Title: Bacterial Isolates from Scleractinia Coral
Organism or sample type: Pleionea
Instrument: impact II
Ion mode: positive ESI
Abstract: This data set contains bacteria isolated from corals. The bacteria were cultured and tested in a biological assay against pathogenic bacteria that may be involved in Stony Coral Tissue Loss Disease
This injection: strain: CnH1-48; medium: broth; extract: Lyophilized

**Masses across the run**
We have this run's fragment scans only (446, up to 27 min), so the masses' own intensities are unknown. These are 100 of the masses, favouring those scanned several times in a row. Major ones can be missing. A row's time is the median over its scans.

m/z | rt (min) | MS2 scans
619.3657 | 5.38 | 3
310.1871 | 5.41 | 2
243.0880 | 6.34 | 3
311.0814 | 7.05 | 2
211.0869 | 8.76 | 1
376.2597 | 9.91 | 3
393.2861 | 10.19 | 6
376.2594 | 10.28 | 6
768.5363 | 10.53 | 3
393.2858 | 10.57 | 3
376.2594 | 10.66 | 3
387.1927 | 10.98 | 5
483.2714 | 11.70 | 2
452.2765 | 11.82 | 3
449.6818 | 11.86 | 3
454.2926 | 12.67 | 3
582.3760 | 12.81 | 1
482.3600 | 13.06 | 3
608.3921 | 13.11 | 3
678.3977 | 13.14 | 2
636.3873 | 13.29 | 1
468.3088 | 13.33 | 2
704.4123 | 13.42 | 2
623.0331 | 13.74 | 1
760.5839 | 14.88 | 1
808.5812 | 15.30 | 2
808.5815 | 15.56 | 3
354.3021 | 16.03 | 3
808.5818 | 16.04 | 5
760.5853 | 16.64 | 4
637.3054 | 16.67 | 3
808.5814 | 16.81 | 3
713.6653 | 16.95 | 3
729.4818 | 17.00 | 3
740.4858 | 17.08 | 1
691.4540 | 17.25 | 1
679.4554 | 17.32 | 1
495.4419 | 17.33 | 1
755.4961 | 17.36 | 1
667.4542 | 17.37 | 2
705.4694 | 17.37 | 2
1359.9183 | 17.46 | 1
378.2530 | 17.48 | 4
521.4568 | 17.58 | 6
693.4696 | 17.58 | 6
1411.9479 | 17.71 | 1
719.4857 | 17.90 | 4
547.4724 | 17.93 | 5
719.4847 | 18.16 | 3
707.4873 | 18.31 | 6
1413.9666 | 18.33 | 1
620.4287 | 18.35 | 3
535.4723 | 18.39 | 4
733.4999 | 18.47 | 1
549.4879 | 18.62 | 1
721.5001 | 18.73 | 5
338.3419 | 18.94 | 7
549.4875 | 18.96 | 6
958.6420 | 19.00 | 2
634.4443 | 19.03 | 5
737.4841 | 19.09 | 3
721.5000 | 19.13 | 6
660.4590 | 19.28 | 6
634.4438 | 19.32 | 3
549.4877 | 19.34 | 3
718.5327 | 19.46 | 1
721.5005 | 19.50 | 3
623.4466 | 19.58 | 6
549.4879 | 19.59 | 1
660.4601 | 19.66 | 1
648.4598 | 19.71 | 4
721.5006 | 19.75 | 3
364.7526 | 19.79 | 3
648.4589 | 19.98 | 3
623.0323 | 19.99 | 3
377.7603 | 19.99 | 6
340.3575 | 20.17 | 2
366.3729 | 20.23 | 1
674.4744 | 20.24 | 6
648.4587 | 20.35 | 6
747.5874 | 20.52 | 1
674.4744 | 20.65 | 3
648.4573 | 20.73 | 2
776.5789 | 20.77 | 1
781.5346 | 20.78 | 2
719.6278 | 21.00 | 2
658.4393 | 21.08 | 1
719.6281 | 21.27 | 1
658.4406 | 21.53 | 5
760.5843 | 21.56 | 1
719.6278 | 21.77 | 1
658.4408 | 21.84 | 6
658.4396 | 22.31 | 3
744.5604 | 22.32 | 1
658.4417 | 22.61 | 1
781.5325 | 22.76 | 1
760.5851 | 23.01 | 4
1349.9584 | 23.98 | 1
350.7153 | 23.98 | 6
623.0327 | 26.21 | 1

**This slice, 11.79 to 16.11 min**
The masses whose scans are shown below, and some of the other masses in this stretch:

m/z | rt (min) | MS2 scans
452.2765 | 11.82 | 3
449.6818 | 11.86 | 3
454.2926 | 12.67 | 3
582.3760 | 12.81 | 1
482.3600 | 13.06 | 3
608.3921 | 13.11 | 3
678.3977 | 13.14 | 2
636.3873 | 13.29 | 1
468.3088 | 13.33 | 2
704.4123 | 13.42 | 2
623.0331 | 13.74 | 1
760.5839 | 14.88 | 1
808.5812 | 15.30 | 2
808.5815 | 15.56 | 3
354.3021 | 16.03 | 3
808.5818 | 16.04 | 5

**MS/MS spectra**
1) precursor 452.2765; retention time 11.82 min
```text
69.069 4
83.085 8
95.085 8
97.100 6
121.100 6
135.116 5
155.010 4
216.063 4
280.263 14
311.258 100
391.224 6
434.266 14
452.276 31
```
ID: LPE 16:1, C21H42NO7P, [M+H]+; lysophosphatidylethanolamine by its class-specific fragments. Double-bond position and branching are not determined.
Peaks: m/z 69.069 C5H9+ | m/z 83.085 C6H11+ | m/z 95.085 C7H11+ | m/z 97.100 C7H13+ | m/z 121.100 C9H13+ | m/z 135.116 C10H15+ | m/z 216.063 C5H15NO6P+ | m/z 280.263 C18H34NO+ (loss of C3H9O6P) | m/z 311.258 C19H35O3+ (loss of C2H8NO4P) | m/z 391.224 C19H36O6P+ (loss of C2H7NO) | m/z 434.266 C21H41NO6P+ (loss of H2O) | m/z 452.276 precursor

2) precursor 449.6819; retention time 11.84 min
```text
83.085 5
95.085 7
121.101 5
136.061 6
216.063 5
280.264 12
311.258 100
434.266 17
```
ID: Fragments with one fitting formula: 121.101 C9H13+, 95.085 C7H11+, 83.085 C6H11+.

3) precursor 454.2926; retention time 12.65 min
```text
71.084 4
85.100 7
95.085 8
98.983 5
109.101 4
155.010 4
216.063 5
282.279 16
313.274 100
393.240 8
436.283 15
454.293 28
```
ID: Level 3: LPE 16:0 | C21H44NO7P | [M+H]+.
Peaks: m/z 71.084 C5H11+ | m/z 85.100 C6H13+ | m/z 95.085 C7H11+ | m/z 98.983 H4O4P+ | m/z 282.279 C18H36NO+ (loss of C3H9O6P) | m/z 313.274 C19H37O3+ (loss of C2H8NO4P) | m/z 393.240 C19H38O6P+ (loss of C2H7NO) | m/z 454.293 precursor

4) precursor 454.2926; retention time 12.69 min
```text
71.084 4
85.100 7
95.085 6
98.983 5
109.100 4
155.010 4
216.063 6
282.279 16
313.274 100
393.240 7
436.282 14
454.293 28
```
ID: Fragments are those of a lysophosphatidylethanolamine. Mass fits LPE 16:0, C21H44NO7P, as [M+H]+. The spectrum gives chain length, not branching or attachment site.
Peaks: m/z 85.100 C6H13+ | m/z 95.085 C7H11+ | m/z 98.983 H4O4P+ | m/z 282.279 C18H36NO+ (loss of C3H9O6P) | m/z 313.274 C19H37O3+ (loss of C2H8NO4P) | m/z 436.282 C21H43NO6P+ (loss of H2O) | m/z 454.293 precursor

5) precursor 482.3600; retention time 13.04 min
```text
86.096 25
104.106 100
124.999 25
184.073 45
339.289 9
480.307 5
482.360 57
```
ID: Likely the lipid LPC O-16:0 (C24H52NO6P, [M+H]+). (p = 0.73).
Peaks: m/z 86.096 C5H12N+ | m/z 104.106 C5H14NO+ | m/z 124.999 C2H6O4P+ | m/z 184.073 C5H15NO4P+ | m/z 339.289 C21H39O3+ | m/z 482.360 precursor

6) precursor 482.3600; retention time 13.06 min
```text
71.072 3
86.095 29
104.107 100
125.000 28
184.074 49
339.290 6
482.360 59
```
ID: Likely the lipid LPC O-16:0 (C24H52NO6P, [M+H]+). (p = 0.73).
Peaks: m/z 86.095 C5H12N+ | m/z 104.107 C5H14NO+ | m/z 125.000 C2H6O4P+ | m/z 482.360 precursor

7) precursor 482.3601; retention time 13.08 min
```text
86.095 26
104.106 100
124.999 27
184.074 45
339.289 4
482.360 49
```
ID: Likely the lipid LPC O-16:0 (C24H52NO6P, [M+H]+). (p = 0.84).
Peaks: m/z 86.095 C5H12N+ | m/z 104.106 C5H14NO+ | m/z 124.999 C2H6O4P+ | m/z 482.360 precursor

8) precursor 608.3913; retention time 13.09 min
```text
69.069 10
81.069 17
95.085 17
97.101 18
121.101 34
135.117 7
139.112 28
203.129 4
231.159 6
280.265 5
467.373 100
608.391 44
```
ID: The ion is C30H59NO9P+. (p = 0.95). Likely class: Glycerophospholipids.
Peaks: m/z 69.069 C5H9+ | m/z 81.069 C6H9+ | m/z 95.085 C7H11+ | m/z 97.101 C7H13+ | m/z 121.101 C9H13+ | m/z 139.112 C9H15O+ | m/z 231.159 C12H23O4+ | m/z 467.373 C28H51O5+ (loss of C2H8NO4P) | m/z 608.391 precursor

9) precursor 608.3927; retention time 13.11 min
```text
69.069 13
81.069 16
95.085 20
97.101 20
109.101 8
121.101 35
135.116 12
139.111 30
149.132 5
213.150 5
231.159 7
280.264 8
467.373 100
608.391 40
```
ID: The ion is C30H59NO9P+. (p = 0.95). Likely class: Glycerophospholipids.
Peaks: m/z 69.069 C5H9+ | m/z 81.069 C6H9+ | m/z 95.085 C7H11+ | m/z 97.101 C7H13+ | m/z 109.101 C8H13+ | m/z 121.101 C9H13+ | m/z 135.116 C10H15+ | m/z 139.111 C9H15O+ | m/z 149.132 C11H17+ | m/z 231.159 C12H23O4+ | m/z 280.264 C18H34NO+ | m/z 467.373 C28H51O5+ (loss of C2H8NO4P) | m/z 608.391 precursor

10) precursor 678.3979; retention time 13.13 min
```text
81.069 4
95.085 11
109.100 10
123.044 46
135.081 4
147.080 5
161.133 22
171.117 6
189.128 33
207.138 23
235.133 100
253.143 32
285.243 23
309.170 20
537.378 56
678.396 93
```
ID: Neutral losses: C2H8NO4P to 537.378. Fragments with one fitting formula: 161.133 C12H17+, 109.100 C8H13+, 95.085 C7H11+.

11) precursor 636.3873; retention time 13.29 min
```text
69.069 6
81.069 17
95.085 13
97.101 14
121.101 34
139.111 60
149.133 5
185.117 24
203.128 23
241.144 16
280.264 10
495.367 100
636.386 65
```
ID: A weak lead: PE 26:2;O2, C31H58NO10P, [M+H]+. (p = 0.94).
Peaks: m/z 69.069 C5H9+ | m/z 81.069 C6H9+ | m/z 95.085 C7H11+ | m/z 97.101 C7H13+ | m/z 121.101 C9H13+ | m/z 139.111 C9H15O+ | m/z 149.133 C11H17+ | m/z 203.128 C13H17NO+• | m/z 241.144 C13H21O4+ | m/z 280.264 C18H34NO+ | m/z 495.367 C29H51O6+ (loss of C2H8NO4P) | m/z 636.386 precursor

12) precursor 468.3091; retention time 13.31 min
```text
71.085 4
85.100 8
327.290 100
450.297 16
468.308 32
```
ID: The ion is C22H47NO7P+.

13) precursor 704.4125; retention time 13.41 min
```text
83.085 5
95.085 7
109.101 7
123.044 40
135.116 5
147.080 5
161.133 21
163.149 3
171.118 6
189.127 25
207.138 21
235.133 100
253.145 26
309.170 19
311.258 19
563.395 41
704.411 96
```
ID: A weak lead: PE 30:4;O3, C35H62NO11P, [M+H]+. (p = 0.81).
Peaks: m/z 83.085 C6H11+ | m/z 95.085 C7H11+ | m/z 109.101 C8H13+ | m/z 123.044 C7H7O2+ | m/z 135.116 C10H15+ | m/z 147.080 C10H11O+ | m/z 189.127 C13H17O+ | m/z 253.145 C17H19NO+• | m/z 309.170 C20H23NO2+• | m/z 311.258 C19H35O3+ | m/z 704.411 precursor

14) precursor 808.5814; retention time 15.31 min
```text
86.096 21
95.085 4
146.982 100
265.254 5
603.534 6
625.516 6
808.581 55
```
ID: Ion C44H84NNaO8P+, likely [M+Na]+ of C44H84NO8P; structure open. (p = 0.80). Likely class: Glycerophospholipids.
Peaks: m/z 86.096 C5H12N+ | m/z 146.982 C2H5NaO4P+ | m/z 808.581 precursor

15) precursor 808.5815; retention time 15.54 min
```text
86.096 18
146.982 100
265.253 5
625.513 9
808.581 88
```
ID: Likely the lipid PC 36:2 (C44H84NO8P, [M+Na]+). (p = 0.82).
Peaks: m/z 86.096 C5H12N+ | m/z 146.982 C2H5NaO4P+ | m/z 265.253 C18H33O+ | m/z 808.581 precursor

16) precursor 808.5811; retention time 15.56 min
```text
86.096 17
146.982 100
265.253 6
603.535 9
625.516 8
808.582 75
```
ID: Ion C44H84NNaO8P+, likely [M+Na]+ of C44H84NO8P; structure open. (p = 0.80). Likely class: Glycerophospholipids.
Peaks: m/z 86.096 C5H12N+ | m/z 146.982 C2H5NaO4P+ | m/z 808.582 precursor

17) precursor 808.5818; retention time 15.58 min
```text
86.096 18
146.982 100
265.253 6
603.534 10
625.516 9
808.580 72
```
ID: Ion C44H84NNaO8P+, likely [M+Na]+ of C44H84NO8P; structure open. (p = 0.80). Likely class: Glycerophospholipids.
Peaks: m/z 86.096 C5H12N+ | m/z 146.982 C2H5NaO4P+ | m/z 808.580 precursor

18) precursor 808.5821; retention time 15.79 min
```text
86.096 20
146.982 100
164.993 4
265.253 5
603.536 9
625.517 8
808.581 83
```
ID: Ion C44H84NNaO8P+, likely [M+Na]+ of C44H84NO8P; structure open. (p = 0.82). Likely class: Glycerophospholipids.
Peaks: m/z 86.096 C5H12N+ | m/z 146.982 C2H5NaO4P+ | m/z 808.581 precursor

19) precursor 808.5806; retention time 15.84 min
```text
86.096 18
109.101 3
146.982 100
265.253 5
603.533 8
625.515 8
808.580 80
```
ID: Ion C44H84NNaO8P+, likely [M+Na]+ of C44H84NO8P; structure open. (p = 0.80). Likely class: Glycerophospholipids.
Peaks: m/z 86.096 C5H12N+ | m/z 146.982 C2H5NaO4P+ | m/z 265.253 C18H33O+ | m/z 603.533 C39H71O4+ | m/z 808.580 precursor

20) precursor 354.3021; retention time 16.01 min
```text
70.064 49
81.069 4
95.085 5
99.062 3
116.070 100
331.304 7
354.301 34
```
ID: [M+H]+ of C21H39NO3; probably N-Palmitoyl proline, CCCCCCCCCCCCCCCC(=O)N1CCCC1C(=O)O or a near isomer. (p = 0.78). Likely class: Carboxylic acids and derivatives.
Peaks: m/z 70.064 C4H8N+ | m/z 81.069 C6H9+ | m/z 95.085 C7H11+ | m/z 116.070 C5H10NO2+ | m/z 354.301 precursor

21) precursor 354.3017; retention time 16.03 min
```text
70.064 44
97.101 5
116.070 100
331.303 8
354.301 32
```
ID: Tentatively N-Palmitoyl proline, CCCCCCCCCCCCCCCC(=O)N1CCCC1C(=O)O or a related isomer (C21H39NO3, [M+H]+). (p = 0.55). Likely class: Carboxylic acids and derivatives.
Peaks: m/z 70.064 C4H8N+ | m/z 97.101 C7H13+ | m/z 116.070 C5H10NO2+ | m/z 354.301 precursor

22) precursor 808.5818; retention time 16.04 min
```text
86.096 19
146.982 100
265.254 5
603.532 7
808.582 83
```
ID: Ion C44H84NNaO8P+, likely [M+Na]+ of C44H84NO8P; structure open. (p = 0.82). Likely class: Glycerophospholipids.
Peaks: m/z 86.096 C5H12N+ | m/z 146.982 C2H5NaO4P+ | m/z 808.582 precursor

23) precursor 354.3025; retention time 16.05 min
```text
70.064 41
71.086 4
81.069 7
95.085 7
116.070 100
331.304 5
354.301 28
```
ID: [M+H]+ of C21H39NO3; probably N-Palmitoyl proline, CCCCCCCCCCCCCCCC(=O)N1CCCC1C(=O)O or a near isomer. (p = 0.78). Likely class: Carboxylic acids and derivatives.
Peaks: m/z 70.064 C4H8N+ | m/z 81.069 C6H9+ | m/z 95.085 C7H11+ | m/z 116.070 C5H10NO2+ | m/z 354.301 precursor

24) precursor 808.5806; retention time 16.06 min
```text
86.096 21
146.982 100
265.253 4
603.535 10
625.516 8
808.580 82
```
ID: Likely the lipid PC 36:2 (C44H84NO8P, [M+Na]+). (p = 0.82).
Peaks: m/z 86.096 C5H12N+ | m/z 146.982 C2H5NaO4P+ | m/z 265.253 C18H33O+ | m/z 808.580 precursor

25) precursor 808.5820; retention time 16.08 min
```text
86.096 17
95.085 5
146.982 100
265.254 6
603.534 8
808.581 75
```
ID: Ion C44H84NNaO8P+, likely [M+Na]+ of C44H84NO8P; structure open. (p = 0.82). Likely class: Glycerophospholipids.
Peaks: m/z 86.096 C5H12N+ | m/z 95.085 C7H11+ | m/z 146.982 C2H5NaO4P+ | m/z 808.581 precursor

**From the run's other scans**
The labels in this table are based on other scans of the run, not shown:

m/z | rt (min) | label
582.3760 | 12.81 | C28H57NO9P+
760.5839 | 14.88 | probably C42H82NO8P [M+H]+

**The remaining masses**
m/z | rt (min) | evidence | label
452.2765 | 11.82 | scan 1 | LPE 16:1, C21H42NO7P [M+H]+
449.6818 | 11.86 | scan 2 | no label
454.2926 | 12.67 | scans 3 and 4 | LPE 16:0, C21H44NO7P [M+H]+
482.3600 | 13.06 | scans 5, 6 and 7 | likely LPC O-16:0, C24H52NO6P [M+H]+
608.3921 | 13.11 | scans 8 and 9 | C30H59NO9P+
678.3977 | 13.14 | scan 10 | no label
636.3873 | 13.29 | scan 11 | tentatively PE 26:2;O2, C31H58NO10P [M+H]+
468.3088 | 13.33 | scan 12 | probably C22H47NO7P+
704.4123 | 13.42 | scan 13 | tentatively PE 30:4;O3, C35H62NO11P [M+H]+
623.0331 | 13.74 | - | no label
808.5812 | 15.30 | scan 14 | probably C44H84NO8P [M+Na]+
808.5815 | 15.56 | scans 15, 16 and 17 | likely PC 36:2, C44H84NO8P [M+Na]+
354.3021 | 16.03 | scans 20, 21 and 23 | likely N-Palmitoyl proline or an isomer, C21H39NO3 [M+H]+
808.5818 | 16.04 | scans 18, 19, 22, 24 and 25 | likely PC 36:2, C44H84NO8P [M+Na]+